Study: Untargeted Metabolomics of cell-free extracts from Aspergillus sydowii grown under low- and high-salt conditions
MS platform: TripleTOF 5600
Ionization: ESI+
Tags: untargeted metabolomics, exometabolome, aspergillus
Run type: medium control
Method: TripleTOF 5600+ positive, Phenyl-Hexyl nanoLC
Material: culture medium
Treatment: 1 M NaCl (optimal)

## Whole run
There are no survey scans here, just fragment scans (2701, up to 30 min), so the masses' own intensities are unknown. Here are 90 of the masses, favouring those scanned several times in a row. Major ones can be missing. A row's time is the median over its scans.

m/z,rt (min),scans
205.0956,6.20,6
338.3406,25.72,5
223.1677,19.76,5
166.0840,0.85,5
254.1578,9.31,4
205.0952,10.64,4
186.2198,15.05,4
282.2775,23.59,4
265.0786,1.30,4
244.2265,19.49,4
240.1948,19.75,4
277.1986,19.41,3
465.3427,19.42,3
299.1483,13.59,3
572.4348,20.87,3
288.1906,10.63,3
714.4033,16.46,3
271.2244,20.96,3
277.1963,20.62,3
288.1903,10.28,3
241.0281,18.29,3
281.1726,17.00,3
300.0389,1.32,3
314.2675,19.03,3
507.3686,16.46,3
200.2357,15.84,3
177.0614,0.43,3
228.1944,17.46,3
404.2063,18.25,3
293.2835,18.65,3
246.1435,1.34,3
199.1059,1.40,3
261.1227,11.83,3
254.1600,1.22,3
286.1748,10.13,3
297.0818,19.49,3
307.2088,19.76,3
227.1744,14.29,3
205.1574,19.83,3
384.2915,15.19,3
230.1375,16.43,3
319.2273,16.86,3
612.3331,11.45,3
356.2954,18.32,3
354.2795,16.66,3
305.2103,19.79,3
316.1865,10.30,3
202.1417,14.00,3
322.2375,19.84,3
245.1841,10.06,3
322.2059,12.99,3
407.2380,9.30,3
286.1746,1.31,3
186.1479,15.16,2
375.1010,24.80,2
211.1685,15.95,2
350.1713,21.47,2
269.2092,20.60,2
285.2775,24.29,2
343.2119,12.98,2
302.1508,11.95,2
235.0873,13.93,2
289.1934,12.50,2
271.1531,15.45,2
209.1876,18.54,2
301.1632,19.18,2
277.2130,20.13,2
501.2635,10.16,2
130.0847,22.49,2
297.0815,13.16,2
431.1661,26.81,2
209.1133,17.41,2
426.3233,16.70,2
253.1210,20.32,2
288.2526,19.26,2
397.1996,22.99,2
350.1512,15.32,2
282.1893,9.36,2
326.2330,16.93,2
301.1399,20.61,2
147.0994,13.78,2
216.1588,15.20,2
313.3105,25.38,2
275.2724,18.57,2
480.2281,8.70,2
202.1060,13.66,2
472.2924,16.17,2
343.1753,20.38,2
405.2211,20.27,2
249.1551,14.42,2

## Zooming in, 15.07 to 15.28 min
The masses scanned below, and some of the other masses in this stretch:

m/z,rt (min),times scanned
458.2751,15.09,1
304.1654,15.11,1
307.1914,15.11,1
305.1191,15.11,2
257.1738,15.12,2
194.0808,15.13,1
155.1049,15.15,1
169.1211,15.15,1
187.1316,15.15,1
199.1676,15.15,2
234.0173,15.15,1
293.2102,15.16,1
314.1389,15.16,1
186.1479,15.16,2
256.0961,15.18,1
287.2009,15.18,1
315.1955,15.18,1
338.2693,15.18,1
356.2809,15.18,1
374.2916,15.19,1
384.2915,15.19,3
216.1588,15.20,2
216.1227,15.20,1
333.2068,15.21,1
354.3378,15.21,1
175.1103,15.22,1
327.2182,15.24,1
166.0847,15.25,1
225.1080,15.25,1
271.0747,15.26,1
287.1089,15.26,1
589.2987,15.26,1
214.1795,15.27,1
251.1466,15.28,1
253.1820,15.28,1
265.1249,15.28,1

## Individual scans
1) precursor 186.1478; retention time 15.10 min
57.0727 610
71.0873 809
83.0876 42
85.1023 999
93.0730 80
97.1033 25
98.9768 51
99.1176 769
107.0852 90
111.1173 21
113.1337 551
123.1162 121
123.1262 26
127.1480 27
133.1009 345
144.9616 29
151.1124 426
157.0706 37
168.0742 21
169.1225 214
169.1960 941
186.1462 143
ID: The ion is C10H20NO2+.
Assigned peaks:
  169.1225 C10H17O2+
  151.1124 C10H15O+
  133.1009 C10H13+
  123.1162 C9H15+
  113.1337 C8H17+
  107.0852 C8H11+
  99.1176 C7H15+
  85.1023 C6H13+
  83.0876 C6H11+
  71.0873 C5H11+

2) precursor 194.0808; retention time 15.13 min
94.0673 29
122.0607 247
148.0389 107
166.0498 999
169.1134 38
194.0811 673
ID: Likely formula C10H11NO3 ([M+H]+, ion C10H12NO3+). Class: Benzene and substituted derivatives.
Assigned peaks:
  194.0811 precursor
  166.0498 C8H8NO3+
  148.0389 C8H6NO2+
  122.0607 C7H8NO+

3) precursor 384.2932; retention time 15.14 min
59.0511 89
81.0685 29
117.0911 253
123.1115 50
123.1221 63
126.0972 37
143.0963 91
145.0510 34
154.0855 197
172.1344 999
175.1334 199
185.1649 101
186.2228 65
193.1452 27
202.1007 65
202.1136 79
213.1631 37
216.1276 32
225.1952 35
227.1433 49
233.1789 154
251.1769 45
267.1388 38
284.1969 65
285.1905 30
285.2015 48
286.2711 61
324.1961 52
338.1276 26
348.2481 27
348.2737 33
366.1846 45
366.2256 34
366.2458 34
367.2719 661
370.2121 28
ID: Best ion formula, uncertain: C25H38NO2+.
Assigned peaks:
  227.1433 C16H19O+
  186.2228 C12H28N+
  172.1344 C9H18NO2+
  154.0855 C8H12NO2+
  117.0911 C6H13O2+
  59.0511 C3H7O+

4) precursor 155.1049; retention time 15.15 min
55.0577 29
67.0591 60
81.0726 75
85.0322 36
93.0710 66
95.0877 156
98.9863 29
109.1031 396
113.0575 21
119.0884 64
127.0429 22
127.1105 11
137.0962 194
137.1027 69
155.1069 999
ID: Likely formula C9H14O2 ([M+H]+, ion C9H15O2+). Class: Lactones.
Assigned peaks:
  155.1069 precursor
  137.0962 C9H13O+
  109.1031 C8H13+
  95.0877 C7H11+
  93.0710 C7H9+
Chance of each structure for C9H14O2 [M+H]+:
  0.17 Octahydrocoumarin, trans-(-)-, O=C1CCC2CCCCC2O1
  0.17 5-pent-1-enyloxolan-2-one, CCCC=CC1CCC(=O)O1
  0.05 5-(3-methylbut-1-enyl)oxolan-2-one, CC(C)C=CC1CCC(=O)O1
  0.03 5-(2,2-dimethylcyclopropyl)oxolan-2-one, CC1(C)CC1C1CCC(=O)O1
  0.58 none of these

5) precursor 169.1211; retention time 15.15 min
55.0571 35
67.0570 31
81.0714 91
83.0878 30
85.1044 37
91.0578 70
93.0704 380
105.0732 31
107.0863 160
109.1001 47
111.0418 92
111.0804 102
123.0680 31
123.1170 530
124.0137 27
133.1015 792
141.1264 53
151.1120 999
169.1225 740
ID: Likely formula C10H16O2 ([M+H]+, ion C10H17O2+).
Assigned peaks:
  169.1225 precursor
  151.1120 C10H15O+
  141.1264 C9H17O+
  133.1015 C10H13+
  123.1170 C9H15+
  111.0804 C7H11O+
  109.1001 C8H13+
  107.0863 C8H11+
  93.0704 C7H9+
  81.0714 C6H9+

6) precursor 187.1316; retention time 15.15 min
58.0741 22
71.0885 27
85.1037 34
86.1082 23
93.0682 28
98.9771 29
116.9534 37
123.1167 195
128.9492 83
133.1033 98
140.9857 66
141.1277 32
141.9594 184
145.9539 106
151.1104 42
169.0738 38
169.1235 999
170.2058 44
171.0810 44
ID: Likely formula C10H18O3 ([M+H]+, ion C10H19O3+).
Assigned peaks:
  169.1235 C10H17O2+
  133.1033 C10H13+
  123.1167 C9H15+
Chance of each structure for C10H18O3 [M+H]+:
  0.26 10-oxocapric acid, O=CCCCCCCCCC(=O)O
  0.09 9-oxo capric acid, CC(=O)CCCCCCCC(=O)O
  0.06 4-Oxodecanoic acid, CCCCCCC(=O)CCC(=O)O
  0.59 none of these

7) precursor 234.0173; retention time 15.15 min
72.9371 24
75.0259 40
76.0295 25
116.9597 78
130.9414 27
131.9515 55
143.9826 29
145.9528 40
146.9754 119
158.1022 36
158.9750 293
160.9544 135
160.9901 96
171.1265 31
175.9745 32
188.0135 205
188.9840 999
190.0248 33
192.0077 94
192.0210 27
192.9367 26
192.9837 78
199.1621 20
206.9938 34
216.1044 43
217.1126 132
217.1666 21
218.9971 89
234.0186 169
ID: Likely calcium adduct ion: CaC8H11O4Na+.

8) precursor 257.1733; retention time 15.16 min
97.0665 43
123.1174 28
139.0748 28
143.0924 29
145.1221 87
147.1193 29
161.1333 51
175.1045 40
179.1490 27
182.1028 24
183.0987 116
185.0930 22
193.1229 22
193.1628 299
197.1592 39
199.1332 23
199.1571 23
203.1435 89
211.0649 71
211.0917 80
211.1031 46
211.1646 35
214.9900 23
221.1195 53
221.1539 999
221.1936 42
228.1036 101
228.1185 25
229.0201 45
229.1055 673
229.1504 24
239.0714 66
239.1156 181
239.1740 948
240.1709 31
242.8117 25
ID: The ion is C14H25O4+. This scan alone may not settle the call. Much of the strong signal is not assigned to this ion.

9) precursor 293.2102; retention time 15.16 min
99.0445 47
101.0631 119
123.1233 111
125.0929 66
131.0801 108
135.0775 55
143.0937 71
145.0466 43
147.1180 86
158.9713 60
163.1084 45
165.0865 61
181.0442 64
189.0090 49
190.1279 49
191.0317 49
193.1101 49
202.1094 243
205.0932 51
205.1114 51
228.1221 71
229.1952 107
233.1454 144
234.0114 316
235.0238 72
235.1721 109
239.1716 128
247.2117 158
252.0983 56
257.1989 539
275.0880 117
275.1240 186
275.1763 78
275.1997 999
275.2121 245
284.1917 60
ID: Best ion formula, uncertain: C18H29O3+. This scan alone may not settle the call.

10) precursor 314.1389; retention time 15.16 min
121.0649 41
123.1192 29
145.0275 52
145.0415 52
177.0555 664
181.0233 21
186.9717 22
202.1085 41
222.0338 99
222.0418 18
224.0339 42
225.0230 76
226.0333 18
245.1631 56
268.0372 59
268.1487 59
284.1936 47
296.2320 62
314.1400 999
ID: The ion is C18H20NO4+.
Assigned peaks:
  314.1400 precursor
  177.0555 C10H9O3+
  145.0275 C9H5O2+
  123.1192 C9H15+
  121.0649 C8H9O+

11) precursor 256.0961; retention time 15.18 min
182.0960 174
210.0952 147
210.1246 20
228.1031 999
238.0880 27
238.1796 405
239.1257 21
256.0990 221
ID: Likely formula C15H13NO3 ([M+H]+, ion C15H14NO3+).
Assigned peaks:
  256.0990 precursor
  228.1031 C14H14NO2+
  182.0960 C13H12N+

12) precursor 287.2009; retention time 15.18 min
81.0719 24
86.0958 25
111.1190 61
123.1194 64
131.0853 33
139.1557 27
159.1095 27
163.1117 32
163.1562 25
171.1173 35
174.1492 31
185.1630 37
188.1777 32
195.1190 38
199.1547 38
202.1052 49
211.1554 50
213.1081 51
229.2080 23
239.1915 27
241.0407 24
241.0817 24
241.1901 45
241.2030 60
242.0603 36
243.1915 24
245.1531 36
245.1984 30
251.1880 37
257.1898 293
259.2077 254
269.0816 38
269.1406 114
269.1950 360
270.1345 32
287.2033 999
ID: Best ion formula, uncertain: C19H27O2+.

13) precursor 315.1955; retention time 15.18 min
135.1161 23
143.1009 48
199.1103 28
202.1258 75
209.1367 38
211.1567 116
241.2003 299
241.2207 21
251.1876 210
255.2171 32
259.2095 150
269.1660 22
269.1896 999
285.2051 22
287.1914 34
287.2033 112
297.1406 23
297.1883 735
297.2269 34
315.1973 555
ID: The ion is C20H27O3+.
Assigned peaks:
  315.1973 precursor
  297.1883 C20H25O2+
  287.2033 C19H27O2+
  269.1896 C19H25O+
  259.2095 C18H27O+

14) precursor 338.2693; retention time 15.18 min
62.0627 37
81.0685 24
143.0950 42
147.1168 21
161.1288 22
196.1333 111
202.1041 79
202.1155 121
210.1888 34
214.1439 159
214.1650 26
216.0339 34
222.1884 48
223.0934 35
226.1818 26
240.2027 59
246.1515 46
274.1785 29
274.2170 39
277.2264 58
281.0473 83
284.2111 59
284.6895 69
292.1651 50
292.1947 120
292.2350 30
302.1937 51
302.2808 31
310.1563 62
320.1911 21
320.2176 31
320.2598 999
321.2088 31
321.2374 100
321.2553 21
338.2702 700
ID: Best ion formula, uncertain: C20H36NO3+.
Assigned peaks:
  338.2702 precursor
  320.2598 C20H34NO2+
  222.1884 C14H24NO+
  214.1439 C11H20NO3+
  196.1333 C11H18NO2+

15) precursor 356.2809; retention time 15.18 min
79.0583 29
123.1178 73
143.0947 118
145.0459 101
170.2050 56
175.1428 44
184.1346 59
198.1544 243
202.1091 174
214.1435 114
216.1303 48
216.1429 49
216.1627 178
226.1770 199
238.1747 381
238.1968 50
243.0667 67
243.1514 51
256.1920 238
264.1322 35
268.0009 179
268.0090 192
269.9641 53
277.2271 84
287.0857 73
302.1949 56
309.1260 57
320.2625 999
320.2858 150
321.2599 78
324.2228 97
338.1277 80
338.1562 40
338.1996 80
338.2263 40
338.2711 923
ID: Best ion formula, uncertain: C20H38NO4+. This scan alone may not settle the call.
Assigned peaks:
  338.2711 C20H36NO3+
  320.2625 C20H34NO2+
  256.1920 C14H26NO3+
  216.1627 C11H22NO3+
  214.1435 C11H20NO3+
  202.1091 C9H16NO4+
  184.1346 C10H18NO2+
  123.1178 C9H15+

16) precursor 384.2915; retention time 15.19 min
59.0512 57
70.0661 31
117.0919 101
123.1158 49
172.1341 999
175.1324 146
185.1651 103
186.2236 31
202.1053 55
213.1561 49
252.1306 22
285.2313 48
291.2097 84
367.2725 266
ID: Best ion formula, uncertain: C25H38NO2+.
Assigned peaks:
  291.2097 C22H27+
  172.1341 C9H18NO2+
  123.1158 C9H15+
  117.0919 C6H13O2+
  59.0512 C3H7O+

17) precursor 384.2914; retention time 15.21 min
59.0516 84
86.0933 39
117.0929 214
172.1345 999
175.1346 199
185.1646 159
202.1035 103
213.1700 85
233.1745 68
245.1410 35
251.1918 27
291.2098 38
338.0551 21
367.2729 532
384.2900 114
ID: Best ion formula, uncertain: C25H38NO2+.
Assigned peaks:
  384.2900 precursor
  172.1345 C9H18NO2+
  117.0929 C6H13O2+

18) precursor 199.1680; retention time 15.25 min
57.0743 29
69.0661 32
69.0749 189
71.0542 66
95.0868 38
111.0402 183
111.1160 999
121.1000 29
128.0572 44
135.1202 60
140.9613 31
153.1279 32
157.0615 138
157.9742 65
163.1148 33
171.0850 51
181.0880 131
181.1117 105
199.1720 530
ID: Best ion formula, uncertain: C12H23O2+. This scan alone may not settle the call.
Assigned peaks:
  199.1720 precursor
  111.1160 C8H15+
Chance of each structure:
  0.09 1-Octen-3-yl butyrate, C=CC(CCCCC)OC(=O)CCC as [M+H]+
  0.03 CC(C)C(=O)OCC(C)(C)C(O)C(C)C as [M+H-H2O]+
  0.88 none of these

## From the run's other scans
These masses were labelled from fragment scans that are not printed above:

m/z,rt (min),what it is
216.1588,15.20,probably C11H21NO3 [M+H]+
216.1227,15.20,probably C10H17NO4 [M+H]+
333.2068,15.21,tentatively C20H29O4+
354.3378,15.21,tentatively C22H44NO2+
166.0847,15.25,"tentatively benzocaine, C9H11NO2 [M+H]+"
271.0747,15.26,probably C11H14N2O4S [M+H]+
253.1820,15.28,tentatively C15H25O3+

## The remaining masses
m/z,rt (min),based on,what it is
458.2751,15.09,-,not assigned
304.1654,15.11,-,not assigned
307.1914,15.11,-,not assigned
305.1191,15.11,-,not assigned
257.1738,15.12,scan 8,probably C14H25O4+ (the spectrum may be mixed)
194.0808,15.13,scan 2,probably C10H11NO3 [M+H]+
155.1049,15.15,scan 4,probably C9H14O2 [M+H]+
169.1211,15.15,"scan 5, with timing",probably [M+H-H2O]+ of the molecule that gives 187.1316 (C10H18O3)
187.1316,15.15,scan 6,probably C10H18O3 [M+H]+
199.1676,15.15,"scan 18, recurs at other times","tentatively C12H23O2+ (perhaps background, or a peak's tail)"
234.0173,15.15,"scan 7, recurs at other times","probably a calcium adduct ion (perhaps background, or a peak's tail)"
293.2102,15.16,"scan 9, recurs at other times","tentatively C18H29O3+ (perhaps background, or a peak's tail)"
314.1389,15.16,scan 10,C18H20NO4+
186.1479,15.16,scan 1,C10H20NO2+
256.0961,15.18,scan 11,probably C15H13NO3 [M+H]+
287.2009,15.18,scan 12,tentatively C19H27O2+
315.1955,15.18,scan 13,C20H27O3+
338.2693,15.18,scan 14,tentatively C20H36NO3+
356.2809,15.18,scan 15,tentatively C20H38NO4+
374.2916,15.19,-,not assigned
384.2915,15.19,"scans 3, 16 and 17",tentatively C25H38NO2+
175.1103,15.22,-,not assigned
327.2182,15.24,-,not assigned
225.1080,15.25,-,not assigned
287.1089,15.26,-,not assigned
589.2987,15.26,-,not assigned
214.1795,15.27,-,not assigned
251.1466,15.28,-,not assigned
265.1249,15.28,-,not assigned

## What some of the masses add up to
- At 15.15 min, 2 masses probably come from one molecule, C10H18O3: 187.1316 [M+H]+ and 169.1211 [M+H-H2O]+.